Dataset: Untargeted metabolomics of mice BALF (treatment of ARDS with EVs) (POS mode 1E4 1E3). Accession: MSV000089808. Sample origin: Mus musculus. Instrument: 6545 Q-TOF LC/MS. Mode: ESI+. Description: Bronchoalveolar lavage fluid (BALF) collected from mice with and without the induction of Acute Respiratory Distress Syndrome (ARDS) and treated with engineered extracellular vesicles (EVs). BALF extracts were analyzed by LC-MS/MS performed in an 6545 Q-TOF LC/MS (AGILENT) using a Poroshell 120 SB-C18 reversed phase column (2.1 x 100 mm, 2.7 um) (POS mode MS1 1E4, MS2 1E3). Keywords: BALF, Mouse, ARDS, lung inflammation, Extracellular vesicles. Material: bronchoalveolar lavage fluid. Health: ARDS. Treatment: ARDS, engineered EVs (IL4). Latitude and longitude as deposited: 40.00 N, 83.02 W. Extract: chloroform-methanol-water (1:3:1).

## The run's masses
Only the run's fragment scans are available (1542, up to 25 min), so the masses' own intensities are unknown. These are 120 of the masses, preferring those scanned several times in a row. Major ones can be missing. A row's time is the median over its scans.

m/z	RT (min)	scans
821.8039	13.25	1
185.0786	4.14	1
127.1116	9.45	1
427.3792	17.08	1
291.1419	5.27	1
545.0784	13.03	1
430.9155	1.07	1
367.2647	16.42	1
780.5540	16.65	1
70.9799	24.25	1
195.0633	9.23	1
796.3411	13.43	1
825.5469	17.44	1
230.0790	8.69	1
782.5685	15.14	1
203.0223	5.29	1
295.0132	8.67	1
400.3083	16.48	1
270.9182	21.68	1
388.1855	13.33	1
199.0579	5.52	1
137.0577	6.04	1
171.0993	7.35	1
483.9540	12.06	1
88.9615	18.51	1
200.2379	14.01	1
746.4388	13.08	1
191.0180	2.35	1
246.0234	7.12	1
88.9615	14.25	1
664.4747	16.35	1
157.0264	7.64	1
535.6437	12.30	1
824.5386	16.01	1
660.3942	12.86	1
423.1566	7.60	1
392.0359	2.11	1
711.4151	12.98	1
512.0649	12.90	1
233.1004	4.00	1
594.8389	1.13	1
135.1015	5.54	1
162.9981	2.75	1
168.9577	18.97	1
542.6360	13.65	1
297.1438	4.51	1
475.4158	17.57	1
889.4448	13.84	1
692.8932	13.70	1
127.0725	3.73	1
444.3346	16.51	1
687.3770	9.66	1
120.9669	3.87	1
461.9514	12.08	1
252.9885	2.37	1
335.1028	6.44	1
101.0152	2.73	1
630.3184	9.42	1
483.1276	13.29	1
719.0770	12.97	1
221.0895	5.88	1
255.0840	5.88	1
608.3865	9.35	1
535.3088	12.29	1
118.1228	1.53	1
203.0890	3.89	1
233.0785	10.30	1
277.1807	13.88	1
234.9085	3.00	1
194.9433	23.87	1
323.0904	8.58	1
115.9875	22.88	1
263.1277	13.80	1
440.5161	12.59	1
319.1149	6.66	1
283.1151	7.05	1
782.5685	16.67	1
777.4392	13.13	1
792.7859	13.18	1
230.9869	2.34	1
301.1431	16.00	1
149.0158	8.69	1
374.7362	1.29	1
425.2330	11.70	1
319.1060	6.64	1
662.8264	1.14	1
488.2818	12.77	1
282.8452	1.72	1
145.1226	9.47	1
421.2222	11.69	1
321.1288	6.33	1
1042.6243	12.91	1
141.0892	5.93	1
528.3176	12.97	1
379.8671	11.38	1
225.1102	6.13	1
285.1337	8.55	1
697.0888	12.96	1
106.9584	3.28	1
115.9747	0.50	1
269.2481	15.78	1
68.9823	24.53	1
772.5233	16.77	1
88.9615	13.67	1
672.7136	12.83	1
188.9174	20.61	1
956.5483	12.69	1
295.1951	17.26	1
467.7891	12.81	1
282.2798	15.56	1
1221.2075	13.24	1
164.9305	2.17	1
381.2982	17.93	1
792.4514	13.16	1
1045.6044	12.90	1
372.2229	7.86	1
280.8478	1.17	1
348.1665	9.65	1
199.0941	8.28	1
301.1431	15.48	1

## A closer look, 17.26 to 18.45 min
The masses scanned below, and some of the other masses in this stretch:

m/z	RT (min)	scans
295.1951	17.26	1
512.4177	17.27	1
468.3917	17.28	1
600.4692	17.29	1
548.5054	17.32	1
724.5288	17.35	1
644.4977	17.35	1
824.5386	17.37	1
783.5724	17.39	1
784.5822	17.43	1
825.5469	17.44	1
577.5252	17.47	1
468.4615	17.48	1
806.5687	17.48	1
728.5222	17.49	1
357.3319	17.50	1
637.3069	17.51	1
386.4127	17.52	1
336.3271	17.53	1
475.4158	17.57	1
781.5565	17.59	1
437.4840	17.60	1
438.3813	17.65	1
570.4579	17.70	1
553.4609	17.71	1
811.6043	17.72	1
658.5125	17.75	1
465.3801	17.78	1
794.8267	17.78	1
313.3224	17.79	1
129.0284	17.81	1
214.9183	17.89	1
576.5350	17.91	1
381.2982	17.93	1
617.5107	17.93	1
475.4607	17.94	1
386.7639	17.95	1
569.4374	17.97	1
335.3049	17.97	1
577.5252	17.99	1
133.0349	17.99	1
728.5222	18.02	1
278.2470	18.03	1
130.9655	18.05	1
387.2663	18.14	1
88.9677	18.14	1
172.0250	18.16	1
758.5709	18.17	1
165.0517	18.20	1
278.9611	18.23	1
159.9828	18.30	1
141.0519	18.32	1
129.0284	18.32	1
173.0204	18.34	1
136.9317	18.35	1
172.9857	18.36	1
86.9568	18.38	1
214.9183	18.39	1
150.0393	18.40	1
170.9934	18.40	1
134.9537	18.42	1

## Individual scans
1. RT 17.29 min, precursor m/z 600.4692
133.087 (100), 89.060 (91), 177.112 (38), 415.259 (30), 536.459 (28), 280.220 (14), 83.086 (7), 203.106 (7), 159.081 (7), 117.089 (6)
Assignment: Composition C30H66NO10+; not identified further. This scan alone may not settle the call.

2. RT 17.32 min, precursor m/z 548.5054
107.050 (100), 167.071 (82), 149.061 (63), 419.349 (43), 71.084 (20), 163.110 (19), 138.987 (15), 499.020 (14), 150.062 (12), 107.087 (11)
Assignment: [M+NH4]+ of C35H62O3; probably Irganox 1076, CCCCCCCCCCCCCCCCCCOC(=O)CCc1cc(C(C)(C)C)c(O)c(C(C)(C)C)c1 or a near isomer. This scan alone may not settle the call.

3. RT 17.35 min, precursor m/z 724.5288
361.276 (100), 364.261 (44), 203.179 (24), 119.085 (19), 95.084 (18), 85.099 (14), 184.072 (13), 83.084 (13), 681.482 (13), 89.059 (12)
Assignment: Likely formula C41H74NO7P ([M+H]+, ion C41H75NO7P+).

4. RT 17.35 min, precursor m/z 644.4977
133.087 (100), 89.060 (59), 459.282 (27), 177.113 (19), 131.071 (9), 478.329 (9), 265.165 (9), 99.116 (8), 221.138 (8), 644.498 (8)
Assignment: Likely formula C32H66O11 ([M+NH4]+, ion C32H70NO11+).
Ranked candidates for C32H66O11 [M+NH4]+: 0.37 CCCCCCCCCCCCOCCOCCOCCOCCOCCOCCOCCOCCOCCOCCO; 0.06 CC(C)CC(C)CC(CC(C)C)OCCOCCOCCOCCOCCOCCOCCOCCOCCOCCO; 0.04 CCCCCCCCCCC(C)OCCOCCOCCOCCOCCOCCOCCOCCOCCOCCO (in silico); 0.53 not listed

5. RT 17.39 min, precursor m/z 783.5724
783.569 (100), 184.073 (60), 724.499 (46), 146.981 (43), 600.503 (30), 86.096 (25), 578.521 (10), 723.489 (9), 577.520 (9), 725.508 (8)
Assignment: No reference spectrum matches. No formula scored well. Neutral losses: C3H9N to 724.499.

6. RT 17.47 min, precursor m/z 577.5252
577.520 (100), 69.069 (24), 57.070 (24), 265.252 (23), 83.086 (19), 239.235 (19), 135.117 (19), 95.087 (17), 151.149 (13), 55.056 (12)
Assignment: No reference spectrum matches. No formula scored well.

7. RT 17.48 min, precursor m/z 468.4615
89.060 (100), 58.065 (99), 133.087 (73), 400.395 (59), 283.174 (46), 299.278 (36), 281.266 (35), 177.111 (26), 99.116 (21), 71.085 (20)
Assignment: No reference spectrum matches. No formula scored well.

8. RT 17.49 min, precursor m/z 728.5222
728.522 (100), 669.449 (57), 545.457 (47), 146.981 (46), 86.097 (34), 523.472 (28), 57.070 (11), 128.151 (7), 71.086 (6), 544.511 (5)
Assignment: Likely formula C38H76NO8P ([M+Na]+, ion C38H76NNaO8P+). Class: Glycerophospholipids.

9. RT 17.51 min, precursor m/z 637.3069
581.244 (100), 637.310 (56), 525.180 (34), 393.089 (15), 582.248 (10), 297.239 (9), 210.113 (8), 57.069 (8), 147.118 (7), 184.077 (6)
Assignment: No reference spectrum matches. No formula scored well. Neutral losses: C4H8 to 581.244.

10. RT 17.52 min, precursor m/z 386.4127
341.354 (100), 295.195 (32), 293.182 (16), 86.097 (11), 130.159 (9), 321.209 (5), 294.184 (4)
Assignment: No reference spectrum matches. No formula scored well. Neutral losses: C2H7N to 341.354.

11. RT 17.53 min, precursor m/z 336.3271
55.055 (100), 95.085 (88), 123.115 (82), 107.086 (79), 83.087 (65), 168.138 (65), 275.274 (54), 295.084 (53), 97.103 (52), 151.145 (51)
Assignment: A weak lead: FA 22:2 amide, C22H41NO, [M+H]+.

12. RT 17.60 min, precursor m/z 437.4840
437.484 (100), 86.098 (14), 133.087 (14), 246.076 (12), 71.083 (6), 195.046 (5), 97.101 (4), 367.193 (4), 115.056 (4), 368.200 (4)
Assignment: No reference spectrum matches. No formula scored well.

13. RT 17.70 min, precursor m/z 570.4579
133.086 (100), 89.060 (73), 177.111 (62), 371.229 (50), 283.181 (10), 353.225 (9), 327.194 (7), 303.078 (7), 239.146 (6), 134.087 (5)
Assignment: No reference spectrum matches. No formula scored well.

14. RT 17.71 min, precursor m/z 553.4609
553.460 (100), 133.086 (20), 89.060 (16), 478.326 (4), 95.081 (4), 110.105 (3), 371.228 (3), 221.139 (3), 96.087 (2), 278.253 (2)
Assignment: [M+Na]+ of C35H62O3; a weak lead is Irganox 1076, CCCCCCCCCCCCCCCCCCOC(=O)CCc1cc(C(C)(C)C)c(O)c(C(C)(C)C)c1 or something close to it. Another ion of the same compound would help confirm this.

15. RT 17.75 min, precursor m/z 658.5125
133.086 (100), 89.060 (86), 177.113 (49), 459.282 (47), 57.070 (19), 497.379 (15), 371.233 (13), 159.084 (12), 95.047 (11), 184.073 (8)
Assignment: Likely formula C33H68O11 ([M+NH4]+, ion C33H72NO11+).
Ranked candidates for C33H68O11 [M+NH4]+: 0.13 CCCCCCCCCCCC(C)OCCOCCOCCOCCOCCOCCOCCOCCOCCOCCO; 0.11 C13-Alcohol-10-ethoxylate, CCCCCCCCCCCCCOCCOCCOCCOCCOCCOCCOCCOCCOCCOCCO; 0.76 not listed

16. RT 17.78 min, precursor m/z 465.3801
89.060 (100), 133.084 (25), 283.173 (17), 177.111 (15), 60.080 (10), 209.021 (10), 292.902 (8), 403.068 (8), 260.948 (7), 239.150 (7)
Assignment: Tentative composition C25H53O7+. This scan alone may not settle the call.

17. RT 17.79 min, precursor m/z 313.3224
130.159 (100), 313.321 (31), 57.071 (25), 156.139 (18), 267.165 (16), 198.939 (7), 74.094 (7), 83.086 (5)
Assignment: Likely formula C19H40N2O ([M+H]+, ion C19H41N2O+). This scan alone may not settle the call.
Ranked candidates for C19H40N2O [M+H]+: 0.45 1-decyl-3-octylurea, CCCCCCCCCCNC(=O)NCCCCCCCC; 0.55 not listed

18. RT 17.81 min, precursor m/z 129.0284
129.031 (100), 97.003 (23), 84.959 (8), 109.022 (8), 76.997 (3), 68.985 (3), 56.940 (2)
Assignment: Likely inorganic or metal-containing ion. This scan alone may not settle the call.

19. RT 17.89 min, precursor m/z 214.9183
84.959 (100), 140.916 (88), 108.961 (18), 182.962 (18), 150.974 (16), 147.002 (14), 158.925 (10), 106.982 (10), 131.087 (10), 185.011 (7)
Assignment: Likely inorganic or metal-containing ion.

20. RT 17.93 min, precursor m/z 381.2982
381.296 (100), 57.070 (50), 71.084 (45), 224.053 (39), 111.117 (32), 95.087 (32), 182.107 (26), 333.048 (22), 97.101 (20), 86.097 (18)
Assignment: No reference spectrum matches. No formula scored well.

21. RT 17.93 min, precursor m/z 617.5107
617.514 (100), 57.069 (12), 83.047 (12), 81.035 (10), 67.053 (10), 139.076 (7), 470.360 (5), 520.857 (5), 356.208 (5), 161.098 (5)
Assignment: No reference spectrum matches. No formula scored well.

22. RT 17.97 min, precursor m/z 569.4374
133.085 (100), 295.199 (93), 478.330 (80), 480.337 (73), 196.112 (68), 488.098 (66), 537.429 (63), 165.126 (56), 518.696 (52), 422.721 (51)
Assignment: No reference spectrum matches. No formula scored well.

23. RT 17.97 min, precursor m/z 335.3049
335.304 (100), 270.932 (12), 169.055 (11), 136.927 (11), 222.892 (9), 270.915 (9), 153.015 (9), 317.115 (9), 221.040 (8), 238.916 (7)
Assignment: Tentative composition C19H40N2NaO+. Another ion of the same compound would help confirm this.

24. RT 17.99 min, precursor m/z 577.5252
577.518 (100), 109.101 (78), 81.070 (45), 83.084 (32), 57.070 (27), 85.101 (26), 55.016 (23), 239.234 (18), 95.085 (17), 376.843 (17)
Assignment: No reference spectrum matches. No formula scored well.

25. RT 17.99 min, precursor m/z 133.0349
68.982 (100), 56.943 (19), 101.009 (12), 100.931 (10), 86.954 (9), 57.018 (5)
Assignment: Likely magnesium adduct ion: MgC3H9O4+.

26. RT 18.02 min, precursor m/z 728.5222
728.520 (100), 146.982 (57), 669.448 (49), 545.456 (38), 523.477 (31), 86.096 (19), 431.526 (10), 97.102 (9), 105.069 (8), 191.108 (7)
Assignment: Likely formula C38H76NO8P ([M+Na]+, ion C38H76NNaO8P+).

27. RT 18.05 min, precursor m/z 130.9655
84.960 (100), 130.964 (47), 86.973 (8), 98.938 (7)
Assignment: Likely inorganic or metal-containing ion. This scan alone may not settle the call.

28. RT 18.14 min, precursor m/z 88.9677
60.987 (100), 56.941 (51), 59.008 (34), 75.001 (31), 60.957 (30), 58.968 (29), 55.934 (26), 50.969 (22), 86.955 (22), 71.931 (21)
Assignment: Likely inorganic or metal-containing ion.

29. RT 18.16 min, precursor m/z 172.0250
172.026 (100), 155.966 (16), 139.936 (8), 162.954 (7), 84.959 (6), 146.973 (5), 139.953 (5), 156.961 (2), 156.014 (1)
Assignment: Likely inorganic or metal-containing ion.

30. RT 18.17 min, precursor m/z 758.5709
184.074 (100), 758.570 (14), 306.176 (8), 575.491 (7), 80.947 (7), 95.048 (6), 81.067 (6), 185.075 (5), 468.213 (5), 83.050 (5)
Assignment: Likely formula C42H80NO8P ([M+H]+, ion C42H81NO8P+).

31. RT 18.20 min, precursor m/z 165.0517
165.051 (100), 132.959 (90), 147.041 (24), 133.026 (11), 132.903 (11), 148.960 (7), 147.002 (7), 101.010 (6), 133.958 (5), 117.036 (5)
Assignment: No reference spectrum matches. No formula scored well. Neutral losses: H2O to 147.041, CH4O to 133.026.

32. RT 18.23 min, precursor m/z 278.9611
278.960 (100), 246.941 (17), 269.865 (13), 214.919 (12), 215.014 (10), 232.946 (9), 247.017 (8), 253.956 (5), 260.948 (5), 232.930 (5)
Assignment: Likely inorganic or metal-containing ion.

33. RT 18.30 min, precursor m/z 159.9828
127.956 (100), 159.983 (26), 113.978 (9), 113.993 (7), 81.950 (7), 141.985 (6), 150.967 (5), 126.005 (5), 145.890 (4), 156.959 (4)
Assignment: Likely inorganic or metal-containing ion.

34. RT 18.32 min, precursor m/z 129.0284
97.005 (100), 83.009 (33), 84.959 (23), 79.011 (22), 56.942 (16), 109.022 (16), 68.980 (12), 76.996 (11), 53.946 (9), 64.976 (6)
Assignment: Likely inorganic or metal-containing ion. This scan alone may not settle the call.

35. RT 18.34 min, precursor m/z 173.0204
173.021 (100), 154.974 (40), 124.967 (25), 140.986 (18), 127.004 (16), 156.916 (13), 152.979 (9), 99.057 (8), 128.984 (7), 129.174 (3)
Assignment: Likely inorganic or metal-containing ion.

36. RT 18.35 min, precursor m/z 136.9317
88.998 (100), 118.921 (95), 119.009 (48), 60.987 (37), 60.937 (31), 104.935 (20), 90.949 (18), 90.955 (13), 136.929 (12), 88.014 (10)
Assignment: Likely inorganic or metal-containing ion.

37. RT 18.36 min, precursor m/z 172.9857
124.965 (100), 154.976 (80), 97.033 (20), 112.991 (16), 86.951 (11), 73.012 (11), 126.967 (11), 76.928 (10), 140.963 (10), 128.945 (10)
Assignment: Tentative composition C3H10O2PS2+.

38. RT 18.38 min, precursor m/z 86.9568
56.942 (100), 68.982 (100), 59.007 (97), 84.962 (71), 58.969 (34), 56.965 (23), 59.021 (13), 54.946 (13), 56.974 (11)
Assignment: Likely inorganic or metal-containing ion.

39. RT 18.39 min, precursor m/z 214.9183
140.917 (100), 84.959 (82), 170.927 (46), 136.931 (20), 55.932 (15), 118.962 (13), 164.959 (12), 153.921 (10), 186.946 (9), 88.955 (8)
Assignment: Likely inorganic or metal-containing ion.

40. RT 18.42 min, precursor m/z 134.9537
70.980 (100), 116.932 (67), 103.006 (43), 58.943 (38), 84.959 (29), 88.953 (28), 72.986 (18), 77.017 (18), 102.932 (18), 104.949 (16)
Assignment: Likely inorganic or metal-containing ion.

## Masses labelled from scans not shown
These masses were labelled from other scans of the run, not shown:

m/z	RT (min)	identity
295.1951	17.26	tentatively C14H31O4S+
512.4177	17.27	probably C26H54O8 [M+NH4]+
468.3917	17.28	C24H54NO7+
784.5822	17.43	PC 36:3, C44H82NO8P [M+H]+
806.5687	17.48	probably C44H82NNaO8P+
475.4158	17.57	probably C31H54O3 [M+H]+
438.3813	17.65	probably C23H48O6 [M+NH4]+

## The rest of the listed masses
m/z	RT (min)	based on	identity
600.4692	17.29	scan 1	probably C30H66NO10+
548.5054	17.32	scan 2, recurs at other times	likely Irganox 1076 or an isomer, C35H62O3 [M+NH4]+, usually a lab contaminant (perhaps background, or a peak's tail)
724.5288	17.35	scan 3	probably C41H74NO7P [M+H]+
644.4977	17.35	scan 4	probably C32H66O11 [M+NH4]+
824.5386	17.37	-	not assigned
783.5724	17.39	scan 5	not assigned
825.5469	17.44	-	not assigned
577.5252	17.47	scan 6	not assigned
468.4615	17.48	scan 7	not assigned
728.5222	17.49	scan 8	probably C38H76NO8P [M+Na]+
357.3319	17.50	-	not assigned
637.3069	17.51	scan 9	not assigned
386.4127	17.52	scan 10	not assigned
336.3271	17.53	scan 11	tentatively FA 22:2 amide, C22H41NO [M+H]+, usually a lab contaminant
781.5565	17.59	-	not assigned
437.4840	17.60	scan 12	not assigned
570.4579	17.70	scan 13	not assigned
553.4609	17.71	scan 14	tentatively Irganox 1076 or an isomer, C35H62O3 [M+Na]+, usually a lab contaminant
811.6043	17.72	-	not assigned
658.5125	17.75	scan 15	probably C33H68O11 [M+NH4]+
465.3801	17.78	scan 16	tentatively C25H53O7+
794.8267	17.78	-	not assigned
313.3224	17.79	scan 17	probably C19H40N2O [M+H]+
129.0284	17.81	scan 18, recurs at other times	probably an inorganic or metal-containing ion (perhaps background, or a peak's tail)
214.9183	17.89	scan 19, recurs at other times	probably an inorganic or metal-containing ion (perhaps background, or a peak's tail)
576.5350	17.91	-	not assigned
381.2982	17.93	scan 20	not assigned
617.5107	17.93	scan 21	not assigned
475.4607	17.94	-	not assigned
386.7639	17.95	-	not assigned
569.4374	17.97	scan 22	not assigned
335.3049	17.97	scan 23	tentatively C19H40N2NaO+
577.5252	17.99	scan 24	not assigned
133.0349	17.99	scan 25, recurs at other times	probably a magnesium adduct ion (perhaps background, or a peak's tail)
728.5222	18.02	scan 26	probably C38H76NO8P [M+Na]+
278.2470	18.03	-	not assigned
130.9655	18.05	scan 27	probably an inorganic or metal-containing ion
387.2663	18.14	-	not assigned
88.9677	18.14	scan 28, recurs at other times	probably an inorganic or metal-containing ion (perhaps background, or a peak's tail)
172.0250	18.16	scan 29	probably an inorganic or metal-containing ion
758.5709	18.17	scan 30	probably C42H80NO8P [M+H]+
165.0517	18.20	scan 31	not assigned
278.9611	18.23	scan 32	probably an inorganic or metal-containing ion
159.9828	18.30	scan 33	probably an inorganic or metal-containing ion
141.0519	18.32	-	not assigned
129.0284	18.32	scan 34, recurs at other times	probably an inorganic or metal-containing ion (perhaps background, or a peak's tail)
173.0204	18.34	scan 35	probably an inorganic or metal-containing ion
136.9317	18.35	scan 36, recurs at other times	probably an inorganic or metal-containing ion (perhaps background, or a peak's tail)
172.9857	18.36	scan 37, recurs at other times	tentatively C3H10O2PS2+ (perhaps background, or a peak's tail)
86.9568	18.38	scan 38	probably an inorganic or metal-containing ion
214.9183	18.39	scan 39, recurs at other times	probably an inorganic or metal-containing ion (perhaps background, or a peak's tail)
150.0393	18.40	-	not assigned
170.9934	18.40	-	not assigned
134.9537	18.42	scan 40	probably an inorganic or metal-containing ion